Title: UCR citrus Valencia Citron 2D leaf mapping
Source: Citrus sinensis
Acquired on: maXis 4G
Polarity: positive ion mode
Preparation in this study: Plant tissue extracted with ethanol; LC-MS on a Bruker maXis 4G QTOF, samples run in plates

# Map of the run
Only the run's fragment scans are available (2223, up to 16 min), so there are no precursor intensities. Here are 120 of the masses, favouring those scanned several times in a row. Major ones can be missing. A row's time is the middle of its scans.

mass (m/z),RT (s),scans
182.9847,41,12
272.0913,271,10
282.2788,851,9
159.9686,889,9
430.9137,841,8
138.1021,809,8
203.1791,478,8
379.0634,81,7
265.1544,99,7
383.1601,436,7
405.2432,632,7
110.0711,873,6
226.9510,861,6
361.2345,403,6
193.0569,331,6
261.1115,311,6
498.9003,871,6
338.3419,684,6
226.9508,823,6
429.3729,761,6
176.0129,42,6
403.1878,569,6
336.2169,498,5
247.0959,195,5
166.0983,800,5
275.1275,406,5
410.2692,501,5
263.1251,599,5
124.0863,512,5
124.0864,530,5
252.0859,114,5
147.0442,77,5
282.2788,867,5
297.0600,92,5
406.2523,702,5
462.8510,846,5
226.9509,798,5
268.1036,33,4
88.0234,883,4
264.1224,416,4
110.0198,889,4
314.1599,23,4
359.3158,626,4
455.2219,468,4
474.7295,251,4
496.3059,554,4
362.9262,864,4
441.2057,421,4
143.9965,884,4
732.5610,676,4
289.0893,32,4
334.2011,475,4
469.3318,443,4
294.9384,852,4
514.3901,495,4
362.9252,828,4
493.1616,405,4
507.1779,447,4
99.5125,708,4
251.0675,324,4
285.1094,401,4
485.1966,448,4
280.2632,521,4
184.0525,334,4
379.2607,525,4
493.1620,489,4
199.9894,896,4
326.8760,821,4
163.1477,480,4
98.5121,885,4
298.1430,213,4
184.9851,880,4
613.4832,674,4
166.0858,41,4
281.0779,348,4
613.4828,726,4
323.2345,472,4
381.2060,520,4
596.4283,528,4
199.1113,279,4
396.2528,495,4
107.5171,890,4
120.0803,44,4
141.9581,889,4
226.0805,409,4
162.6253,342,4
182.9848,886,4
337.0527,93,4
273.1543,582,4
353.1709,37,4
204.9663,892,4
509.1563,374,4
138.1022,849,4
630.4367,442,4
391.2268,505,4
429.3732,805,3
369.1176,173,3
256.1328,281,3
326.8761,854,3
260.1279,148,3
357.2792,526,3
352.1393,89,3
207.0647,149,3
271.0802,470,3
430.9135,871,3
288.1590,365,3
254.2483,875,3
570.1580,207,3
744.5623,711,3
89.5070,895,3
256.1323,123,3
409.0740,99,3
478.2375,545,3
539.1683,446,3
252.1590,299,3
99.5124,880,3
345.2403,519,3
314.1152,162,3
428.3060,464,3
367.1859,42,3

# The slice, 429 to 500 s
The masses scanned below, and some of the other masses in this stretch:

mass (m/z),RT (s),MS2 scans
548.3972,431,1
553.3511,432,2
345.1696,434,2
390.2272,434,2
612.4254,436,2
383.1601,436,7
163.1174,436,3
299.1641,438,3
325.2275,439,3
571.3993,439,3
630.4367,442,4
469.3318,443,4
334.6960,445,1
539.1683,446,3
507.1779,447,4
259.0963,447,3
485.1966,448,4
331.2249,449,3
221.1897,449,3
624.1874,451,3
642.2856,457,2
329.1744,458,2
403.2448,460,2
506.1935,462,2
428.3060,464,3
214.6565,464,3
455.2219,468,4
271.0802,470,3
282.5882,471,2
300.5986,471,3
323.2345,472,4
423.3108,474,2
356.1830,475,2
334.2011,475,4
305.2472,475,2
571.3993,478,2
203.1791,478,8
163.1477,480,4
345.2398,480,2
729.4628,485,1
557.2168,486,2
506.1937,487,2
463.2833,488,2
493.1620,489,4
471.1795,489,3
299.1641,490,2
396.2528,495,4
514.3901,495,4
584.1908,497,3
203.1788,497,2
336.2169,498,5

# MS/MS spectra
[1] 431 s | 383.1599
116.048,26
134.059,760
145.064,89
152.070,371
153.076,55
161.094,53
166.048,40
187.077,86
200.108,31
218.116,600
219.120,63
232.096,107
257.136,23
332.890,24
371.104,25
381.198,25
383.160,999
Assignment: C21H23N2O5+; most likely C21H22N2O5 as [M+H]+. No structure assigned. (p = 0.92).
Fragment ions:
- m/z 383.160 C21H23N2O5+ precursor
- m/z 232.096 C13H14NO3+
- m/z 218.116 C13H16NO2+
- m/z 166.048 C8H8NO3+
- m/z 152.070 C8H10NO2+
- m/z 145.064 C10H9O+
- m/z 134.059 C8H8NO+

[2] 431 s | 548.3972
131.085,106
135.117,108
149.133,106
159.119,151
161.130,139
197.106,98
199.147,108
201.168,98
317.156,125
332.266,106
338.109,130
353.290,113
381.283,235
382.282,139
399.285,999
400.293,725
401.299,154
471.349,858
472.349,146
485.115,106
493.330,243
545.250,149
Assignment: Best ion formula, uncertain: C32H54NO6+. This ion alone may not settle the call. Much of the strong signal is not assigned to this ion.

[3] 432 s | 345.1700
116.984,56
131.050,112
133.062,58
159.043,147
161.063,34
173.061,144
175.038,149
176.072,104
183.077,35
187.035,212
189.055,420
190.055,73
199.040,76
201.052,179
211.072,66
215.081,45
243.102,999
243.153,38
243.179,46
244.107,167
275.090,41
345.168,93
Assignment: C20H25O5+; most likely C20H24O5 as [M+H]+. No structure assigned. This scan alone may not settle the call. (p = 0.80).
Fragment ions:
- m/z 345.168 C20H25O5+ precursor
- m/z 275.090 C15H15O5+ loss of C5H10
- m/z 243.102 C15H15O3+
- m/z 189.055 C11H9O3+
- m/z 175.038 C10H7O3+
- m/z 159.043 C10H7O2+
- m/z 131.050 C9H7O+

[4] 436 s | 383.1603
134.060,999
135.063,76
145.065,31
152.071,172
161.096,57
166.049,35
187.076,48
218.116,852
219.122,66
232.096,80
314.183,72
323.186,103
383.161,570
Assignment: C21H23N2O5+; most likely C21H22N2O5 as [M+H]+. No structure assigned. (p = 0.93).
Fragment ions:
- m/z 383.161 C21H23N2O5+ precursor
- m/z 232.096 C13H14NO3+
- m/z 218.116 C13H16NO2+
- m/z 161.096 C11H13O+
- m/z 152.071 C8H10NO2+
- m/z 134.060 C8H8NO+

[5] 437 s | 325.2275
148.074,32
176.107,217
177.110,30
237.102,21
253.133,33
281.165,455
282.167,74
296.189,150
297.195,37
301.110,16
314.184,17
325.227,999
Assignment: Composition C21H29N2O+; not identified further. (p = 1.00). Class: Benzene and substituted derivatives.
Fragment ions:
- m/z 325.227 C21H29N2O+ precursor
- m/z 296.189 C19H24N2O+•
- m/z 281.165 C18H21N2O+ loss of C3H8
- m/z 253.133 C16H17N2O+ loss of C5H12
- m/z 176.107 C11H14NO+

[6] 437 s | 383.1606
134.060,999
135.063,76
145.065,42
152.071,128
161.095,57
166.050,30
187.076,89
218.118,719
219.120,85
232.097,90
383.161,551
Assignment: C21H23N2O5+; most likely C21H22N2O5 as [M+H]+. No structure assigned. (p = 0.95).
Fragment ions:
- m/z 383.161 C21H23N2O5+ precursor
- m/z 232.097 C13H14NO3+
- m/z 218.118 C13H16NO2+
- m/z 187.076 C12H11O2+
- m/z 161.095 C11H13O+
- m/z 152.071 C8H10NO2+
- m/z 145.065 C10H9O+
- m/z 134.060 C8H8NO+

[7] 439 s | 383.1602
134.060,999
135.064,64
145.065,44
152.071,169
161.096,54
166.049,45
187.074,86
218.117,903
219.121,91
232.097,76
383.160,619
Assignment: C21H23N2O5+; most likely C21H22N2O5 as [M+H]+. No structure assigned. (p = 0.95).
Fragment ions:
- m/z 383.160 C21H23N2O5+ precursor
- m/z 232.097 C13H14NO3+
- m/z 218.117 C13H16NO2+
- m/z 187.074 C12H11O2+
- m/z 166.049 C8H8NO3+
- m/z 161.096 C11H13O+
- m/z 152.071 C8H10NO2+
- m/z 145.065 C10H9O+
- m/z 134.060 C8H8NO+

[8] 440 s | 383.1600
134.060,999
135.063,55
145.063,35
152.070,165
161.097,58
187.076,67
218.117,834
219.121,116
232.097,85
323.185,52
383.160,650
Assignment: C21H23N2O5+; most likely C21H22N2O5 as [M+H]+. No structure assigned. (p = 0.95).
Fragment ions:
- m/z 383.160 C21H23N2O5+ precursor
- m/z 232.097 C13H14NO3+
- m/z 218.117 C13H16NO2+
- m/z 187.076 C12H11O2+
- m/z 152.070 C8H10NO2+
- m/z 134.060 C8H8NO+

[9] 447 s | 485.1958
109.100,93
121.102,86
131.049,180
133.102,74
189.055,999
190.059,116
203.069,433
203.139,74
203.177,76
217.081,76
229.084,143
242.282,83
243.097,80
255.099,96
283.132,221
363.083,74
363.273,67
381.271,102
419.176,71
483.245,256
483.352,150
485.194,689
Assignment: C30H29O6+; most likely C30H28O6 as [M+H]+. No structure assigned. (p = 0.83). Class: Coumarins and derivatives. This scan alone may not settle the call.
Fragment ions:
- m/z 485.194 C30H29O6+ precursor
- m/z 283.132 C18H19O3+
- m/z 229.084 C14H13O3+
- m/z 203.069 C12H11O3+
- m/z 189.055 C11H9O3+
- m/z 131.049 C9H7O+
- m/z 121.102 C9H13+
- m/z 109.100 C8H13+

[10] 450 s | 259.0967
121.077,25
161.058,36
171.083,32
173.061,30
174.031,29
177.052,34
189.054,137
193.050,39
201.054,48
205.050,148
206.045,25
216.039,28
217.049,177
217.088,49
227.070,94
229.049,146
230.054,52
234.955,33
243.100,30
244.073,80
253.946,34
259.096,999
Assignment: Composition C15H15O4+; not identified further. Possibly formed in the source. (p = 1.00).
Fragment ions:
- m/z 259.096 C15H15O4+ precursor
- m/z 244.073 C14H12O4+•
- m/z 229.049 C13H9O4+ loss of C2H6
- m/z 227.070 C14H11O3+ loss of CH4O
- m/z 217.049 C12H9O4+ loss of C3H6
- m/z 205.050 C11H9O4+ loss of C4H6
- m/z 201.054 C12H9O3+ loss of C3H6O
- m/z 193.050 C10H9O4+ loss of C5H6
- m/z 189.054 C11H9O3+ loss of C4H6O
- m/z 174.031 C10H6O3+•

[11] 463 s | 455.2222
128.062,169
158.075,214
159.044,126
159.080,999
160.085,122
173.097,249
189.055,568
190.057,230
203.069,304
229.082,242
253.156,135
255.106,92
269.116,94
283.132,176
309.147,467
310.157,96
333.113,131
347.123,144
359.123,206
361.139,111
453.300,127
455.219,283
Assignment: Best formula C20H31FN6O3S as [M+H]+; not identified further.
Fragment ions:
- m/z 455.219 C20H32FN6O3S+ precursor
- m/z 347.123 C18H20FN2O2S+
- m/z 333.113 C11H18FN6O3S+
- m/z 255.106 C11H16FN4S+
- m/z 253.156 C11H18FN6+
- m/z 173.097 C9H14FO2+
- m/z 159.080 C11H11O+
- m/z 158.075 C6H12N3S+
- m/z 128.062 C5H7FN3+

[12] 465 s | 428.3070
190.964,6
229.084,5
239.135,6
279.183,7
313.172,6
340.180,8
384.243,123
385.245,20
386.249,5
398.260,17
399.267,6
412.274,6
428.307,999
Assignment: Composition C29H38N3+; not identified further. (p = 0.91).
Possible structures for C29H38N3 [M]+ (probability):
- CCNc1ccc(C(=C2C=CC(=[N+](CC)CC)C=C2)c2ccc(N(CC)CC)cc2)cc1: 7%
- CCN(CC)c1ccc(C(=C2C=CC(=[N+](C)C)C=C2)c2ccc(N(CC)CC)cc2)cc1: 6%
- not listed: 87%
Fragment ions:
- m/z 428.307 C29H38N3+ precursor
- m/z 412.274 C28H34N3+ loss of CH4
- m/z 398.260 C27H32N3+ loss of C2H6
- m/z 384.243 C26H30N3+ loss of C3H8
- m/z 279.183 C19H23N2+

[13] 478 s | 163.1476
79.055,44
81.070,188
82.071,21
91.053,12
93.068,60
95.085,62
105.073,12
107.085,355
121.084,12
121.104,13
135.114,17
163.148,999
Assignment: Composition C12H19+; not identified further. (p = 1.00).
Fragment ions:
- m/z 163.148 C12H19+ precursor
- m/z 107.085 C8H11+ loss of C4H8
- m/z 95.085 C7H11+ loss of C5H8
- m/z 81.070 C6H9+ loss of C6H10
- m/z 79.055 C6H7+ loss of C6H12

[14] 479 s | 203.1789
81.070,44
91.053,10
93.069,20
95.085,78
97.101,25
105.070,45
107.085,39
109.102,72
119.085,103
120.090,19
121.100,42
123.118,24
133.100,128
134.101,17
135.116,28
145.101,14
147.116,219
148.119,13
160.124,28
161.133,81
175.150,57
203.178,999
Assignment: Composition C15H23+; not identified further. (p = 1.00).
Fragment ions:
- m/z 203.178 C15H23+ precursor
- m/z 161.133 C12H17+ loss of C3H6
- m/z 160.124 C12H16+•
- m/z 147.116 C11H15+ loss of C4H8
- m/z 145.101 C11H13+ loss of C4H10
- m/z 135.116 C10H15+ loss of C5H8
- m/z 133.100 C10H13+ loss of C5H10
- m/z 121.100 C9H13+ loss of C6H10
- m/z 119.085 C9H11+ loss of C6H12
- m/z 107.085 C8H11+ loss of C7H12
- m/z 105.070 C8H9+ loss of C7H14
- m/z 97.101 C7H13+
- m/z 95.085 C7H11+
- m/z 93.069 C7H9+
- m/z 91.053 C7H7+
- m/z 81.070 C6H9+

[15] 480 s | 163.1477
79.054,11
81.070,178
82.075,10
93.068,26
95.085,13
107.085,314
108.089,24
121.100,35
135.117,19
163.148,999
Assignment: Composition C12H19+; not identified further. (p = 1.00).
Fragment ions:
- m/z 163.148 C12H19+ precursor
- m/z 135.117 C10H15+ loss of C2H4
- m/z 121.100 C9H13+ loss of C3H6
- m/z 107.085 C8H11+ loss of C4H8
- m/z 95.085 C7H11+ loss of C5H8
- m/z 81.070 C6H9+ loss of C6H10

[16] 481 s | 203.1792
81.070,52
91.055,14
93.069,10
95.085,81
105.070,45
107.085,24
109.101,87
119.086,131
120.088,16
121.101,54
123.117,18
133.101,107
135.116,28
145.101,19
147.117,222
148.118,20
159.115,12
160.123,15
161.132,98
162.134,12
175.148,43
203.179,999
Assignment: Composition C15H23+; not identified further. (p = 1.00).
Fragment ions:
- m/z 203.179 C15H23+ precursor
- m/z 175.148 C13H19+ loss of C2H4
- m/z 161.132 C12H17+ loss of C3H6
- m/z 159.115 C12H15+ loss of C3H8
- m/z 147.117 C11H15+ loss of C4H8
- m/z 145.101 C11H13+ loss of C4H10
- m/z 135.116 C10H15+ loss of C5H8
- m/z 133.101 C10H13+ loss of C5H10
- m/z 123.117 C9H15+ loss of C6H8
- m/z 121.101 C9H13+ loss of C6H10
- m/z 119.086 C9H11+ loss of C6H12
- m/z 109.101 C8H13+ loss of C7H10
- m/z 107.085 C8H11+ loss of C7H12
- m/z 105.070 C8H9+ loss of C7H14
- m/z 95.085 C7H11+
- m/z 93.069 C7H9+
- m/z 81.070 C6H9+

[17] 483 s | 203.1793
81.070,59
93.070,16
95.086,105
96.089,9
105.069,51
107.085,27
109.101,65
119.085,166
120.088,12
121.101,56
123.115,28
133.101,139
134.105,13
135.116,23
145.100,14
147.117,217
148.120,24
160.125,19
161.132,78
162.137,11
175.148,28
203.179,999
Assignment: Composition C15H23+; not identified further. (p = 1.00).
Fragment ions:
- m/z 203.179 C15H23+ precursor
- m/z 175.148 C13H19+ loss of C2H4
- m/z 161.132 C12H17+ loss of C3H6
- m/z 147.117 C11H15+ loss of C4H8
- m/z 145.100 C11H13+ loss of C4H10
- m/z 135.116 C10H15+ loss of C5H8
- m/z 133.101 C10H13+ loss of C5H10
- m/z 121.101 C9H13+ loss of C6H10
- m/z 119.085 C9H11+ loss of C6H12
- m/z 109.101 C8H13+ loss of C7H10
- m/z 107.085 C8H11+ loss of C7H12
- m/z 105.069 C8H9+ loss of C7H14
- m/z 95.086 C7H11+
- m/z 93.070 C7H9+
- m/z 81.070 C6H9+

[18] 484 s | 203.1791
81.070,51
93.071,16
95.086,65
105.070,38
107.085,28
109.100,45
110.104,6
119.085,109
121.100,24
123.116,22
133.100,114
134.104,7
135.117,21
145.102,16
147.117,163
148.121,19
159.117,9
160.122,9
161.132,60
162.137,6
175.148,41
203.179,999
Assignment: Composition C15H23+; not identified further. (p = 1.00).
Fragment ions:
- m/z 203.179 C15H23+ precursor
- m/z 175.148 C13H19+ loss of C2H4
- m/z 161.132 C12H17+ loss of C3H6
- m/z 159.117 C12H15+ loss of C3H8
- m/z 147.117 C11H15+ loss of C4H8
- m/z 145.102 C11H13+ loss of C4H10
- m/z 135.117 C10H15+ loss of C5H8
- m/z 133.100 C10H13+ loss of C5H10
- m/z 123.116 C9H15+ loss of C6H8
- m/z 121.100 C9H13+ loss of C6H10
- m/z 119.085 C9H11+ loss of C6H12
- m/z 109.100 C8H13+ loss of C7H10
- m/z 107.085 C8H11+ loss of C7H12
- m/z 105.070 C8H9+ loss of C7H14
- m/z 95.086 C7H11+
- m/z 93.071 C7H9+
- m/z 81.070 C6H9+

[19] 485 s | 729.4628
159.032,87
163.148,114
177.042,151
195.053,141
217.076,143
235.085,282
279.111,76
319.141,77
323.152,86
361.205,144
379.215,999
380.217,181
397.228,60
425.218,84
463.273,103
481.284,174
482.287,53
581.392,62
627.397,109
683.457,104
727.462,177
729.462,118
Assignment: Losses from the precursor: CH2O2 to 683.457. Fragments with one fitting formula: 163.148 C12H19+.

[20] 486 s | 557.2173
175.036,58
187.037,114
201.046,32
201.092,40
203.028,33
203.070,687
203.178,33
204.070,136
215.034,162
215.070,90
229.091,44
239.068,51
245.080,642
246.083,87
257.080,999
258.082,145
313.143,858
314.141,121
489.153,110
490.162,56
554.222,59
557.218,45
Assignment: C33H33O8+; most likely C33H32O8 as [M+H]+. No structure assigned. (p = 0.96). Class: Coumarins and derivatives.
Possible structures for C33H32O8 [M+H]+ (probability):
- C=CC(C)(C)c1c2c(c(OC3c4c(ccc5ccc(=O)oc45)OC(C)(C)C3O)c3ccc(=O)oc13)C=CC(C)(C)O2: 19%
- not listed: 81%
Fragment ions:
- m/z 557.218 C33H33O8+ precursor
- m/z 489.153 C28H25O8+ loss of C5H8
- m/z 313.143 C19H21O4+
- m/z 257.080 C15H13O4+
- m/z 245.080 C14H13O4+
- m/z 229.091 C7H17O8+
- m/z 215.070 C13H11O3+
- m/z 215.034 C12H7O4+
- m/z 203.070 C12H11O3+

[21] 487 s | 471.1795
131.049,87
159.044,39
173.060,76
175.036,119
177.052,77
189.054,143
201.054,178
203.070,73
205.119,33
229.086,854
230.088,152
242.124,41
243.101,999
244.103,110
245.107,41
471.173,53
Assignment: Composition C29H27O6+; not identified further. (p = 0.95). Class: Coumarins and derivatives.
Fragment ions:
- m/z 471.173 C29H27O6+ precursor
- m/z 243.101 C15H15O3+
- m/z 229.086 C14H13O3+
- m/z 203.070 C12H11O3+
- m/z 201.054 C12H9O3+
- m/z 189.054 C11H9O3+
- m/z 173.060 C11H9O2+
- m/z 131.049 C9H7O+

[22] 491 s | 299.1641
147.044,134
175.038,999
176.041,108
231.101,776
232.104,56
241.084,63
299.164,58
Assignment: C19H23O3+; most likely C19H22O3 as [M+H]+. No structure assigned. (p = 0.97). Class: Coumarins and derivatives.
Possible structures for C19H22O3 [M+H]+ (probability):
- 8-(3',3'-dimethylallyl)-7-(3',3'-dimethylallyloxy)coumarin, CC(C)=CCOc1ccc2ccc(=O)oc2c1CC=C(C)C: 31%
- 7-(3-methylbut-2-enoxy)-6-(3-methylbut-2-enyl)chromen-2-one, CC(C)=CCOc1cc2oc(=O)ccc2cc1CC=C(C)C: 4%
- not listed: 65%
Fragment ions:
- m/z 299.164 C19H23O3+ precursor
- m/z 241.084 C15H13O3+ loss of C4H10
- m/z 231.101 C14H15O3+ loss of C5H8
- m/z 175.038 C10H7O3+
- m/z 147.044 C9H7O2+

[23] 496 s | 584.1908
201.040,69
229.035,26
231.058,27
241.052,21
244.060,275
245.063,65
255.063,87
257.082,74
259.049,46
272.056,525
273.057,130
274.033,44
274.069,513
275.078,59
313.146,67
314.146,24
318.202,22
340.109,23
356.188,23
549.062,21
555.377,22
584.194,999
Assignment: Composition C33H30NO9+; not identified further. (p = 0.92).
Fragment ions:
- m/z 584.194 C33H30NO9+ precursor
- m/z 340.109 C26H14N+
- m/z 313.146 C22H19NO+•
- m/z 275.078 C14H13NO5+•
- m/z 274.069 C14H12NO5+
- m/z 274.033 C13H8NO6+
- m/z 272.056 C14H10NO5+
- m/z 257.082 C18H11NO+•
- m/z 255.063 C15H11O4+
- m/z 244.060 C13H10NO4+
- m/z 229.035 C9H9O7+

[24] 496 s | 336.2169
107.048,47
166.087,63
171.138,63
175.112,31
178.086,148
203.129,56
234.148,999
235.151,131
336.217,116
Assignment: C19H30NO4+; most likely C19H29NO4 as [M+H]+. No structure assigned. (p = 0.93). Class: Phenol ethers.
Fragment ions:
- m/z 336.217 C19H30NO4+ precursor
- m/z 234.148 C14H20NO2+
- m/z 178.086 C10H12NO2+
- m/z 171.138 C10H19O2+
- m/z 166.087 C9H12NO2+
- m/z 107.048 C7H7O+

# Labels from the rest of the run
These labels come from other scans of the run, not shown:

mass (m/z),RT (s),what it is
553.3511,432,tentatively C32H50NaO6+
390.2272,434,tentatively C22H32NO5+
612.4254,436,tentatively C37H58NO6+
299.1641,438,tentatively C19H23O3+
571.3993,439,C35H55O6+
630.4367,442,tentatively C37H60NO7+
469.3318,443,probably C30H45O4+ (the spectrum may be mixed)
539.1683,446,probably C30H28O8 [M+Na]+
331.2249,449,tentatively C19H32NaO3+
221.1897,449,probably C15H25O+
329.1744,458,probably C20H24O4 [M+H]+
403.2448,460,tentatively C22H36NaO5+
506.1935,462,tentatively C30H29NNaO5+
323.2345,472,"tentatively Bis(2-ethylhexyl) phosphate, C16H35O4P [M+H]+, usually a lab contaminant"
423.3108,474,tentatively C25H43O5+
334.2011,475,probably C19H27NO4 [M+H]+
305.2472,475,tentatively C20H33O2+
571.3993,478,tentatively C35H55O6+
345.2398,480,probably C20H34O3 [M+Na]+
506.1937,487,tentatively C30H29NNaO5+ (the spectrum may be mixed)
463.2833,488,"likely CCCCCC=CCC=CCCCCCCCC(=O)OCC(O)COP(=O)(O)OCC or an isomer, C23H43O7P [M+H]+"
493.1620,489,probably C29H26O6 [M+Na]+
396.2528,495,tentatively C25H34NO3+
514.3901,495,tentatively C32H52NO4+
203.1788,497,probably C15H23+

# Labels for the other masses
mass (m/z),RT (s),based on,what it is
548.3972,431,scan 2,tentatively C32H54NO6+ (the spectrum may be mixed)
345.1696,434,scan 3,probably C20H24O5 [M+H]+
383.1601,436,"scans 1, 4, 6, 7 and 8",probably C21H22N2O5 [M+H]+
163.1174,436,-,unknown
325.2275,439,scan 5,C21H29N2O+
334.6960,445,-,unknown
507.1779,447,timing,probably [M+Na]+ of the molecule that gives 485.1966 (C30H28O6)
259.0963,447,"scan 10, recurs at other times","C15H15O4+ (perhaps background, or a peak's tail)"
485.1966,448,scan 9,probably C30H28O6 [M+H]+
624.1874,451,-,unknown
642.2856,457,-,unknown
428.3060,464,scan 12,C29H38N3+
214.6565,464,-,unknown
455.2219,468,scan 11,probably C20H31FN6O3S [M+H]+
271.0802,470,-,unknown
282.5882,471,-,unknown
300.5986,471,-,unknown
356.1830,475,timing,probably [M+Na]+ of the molecule that gives 334.2011 (C19H27NO4)
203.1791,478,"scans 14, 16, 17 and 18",C15H23+
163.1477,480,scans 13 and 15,C12H19+
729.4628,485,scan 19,unknown
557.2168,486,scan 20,probably C33H32O8 [M+H]+
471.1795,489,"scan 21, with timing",probably [M+H]+ of the molecule that gives 493.1620 (C29H26O6)
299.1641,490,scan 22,probably C19H22O3 [M+H]+
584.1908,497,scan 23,C33H30NO9+
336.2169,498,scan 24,probably C19H29NO4 [M+H]+

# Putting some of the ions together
- At 448 s, 2 masses probably come from one molecule, C30H28O6: 485.1966 [M+H]+ and 507.1779 [M+Na]+.
- At 475 s, 2 masses probably come from one molecule, C19H27NO4: 334.2011 [M+H]+ and 356.1830 [M+Na]+.
- At 489 s, 2 masses probably come from one molecule, C29H26O6: 493.1620 [M+Na]+ and 471.1795 [M+H]+.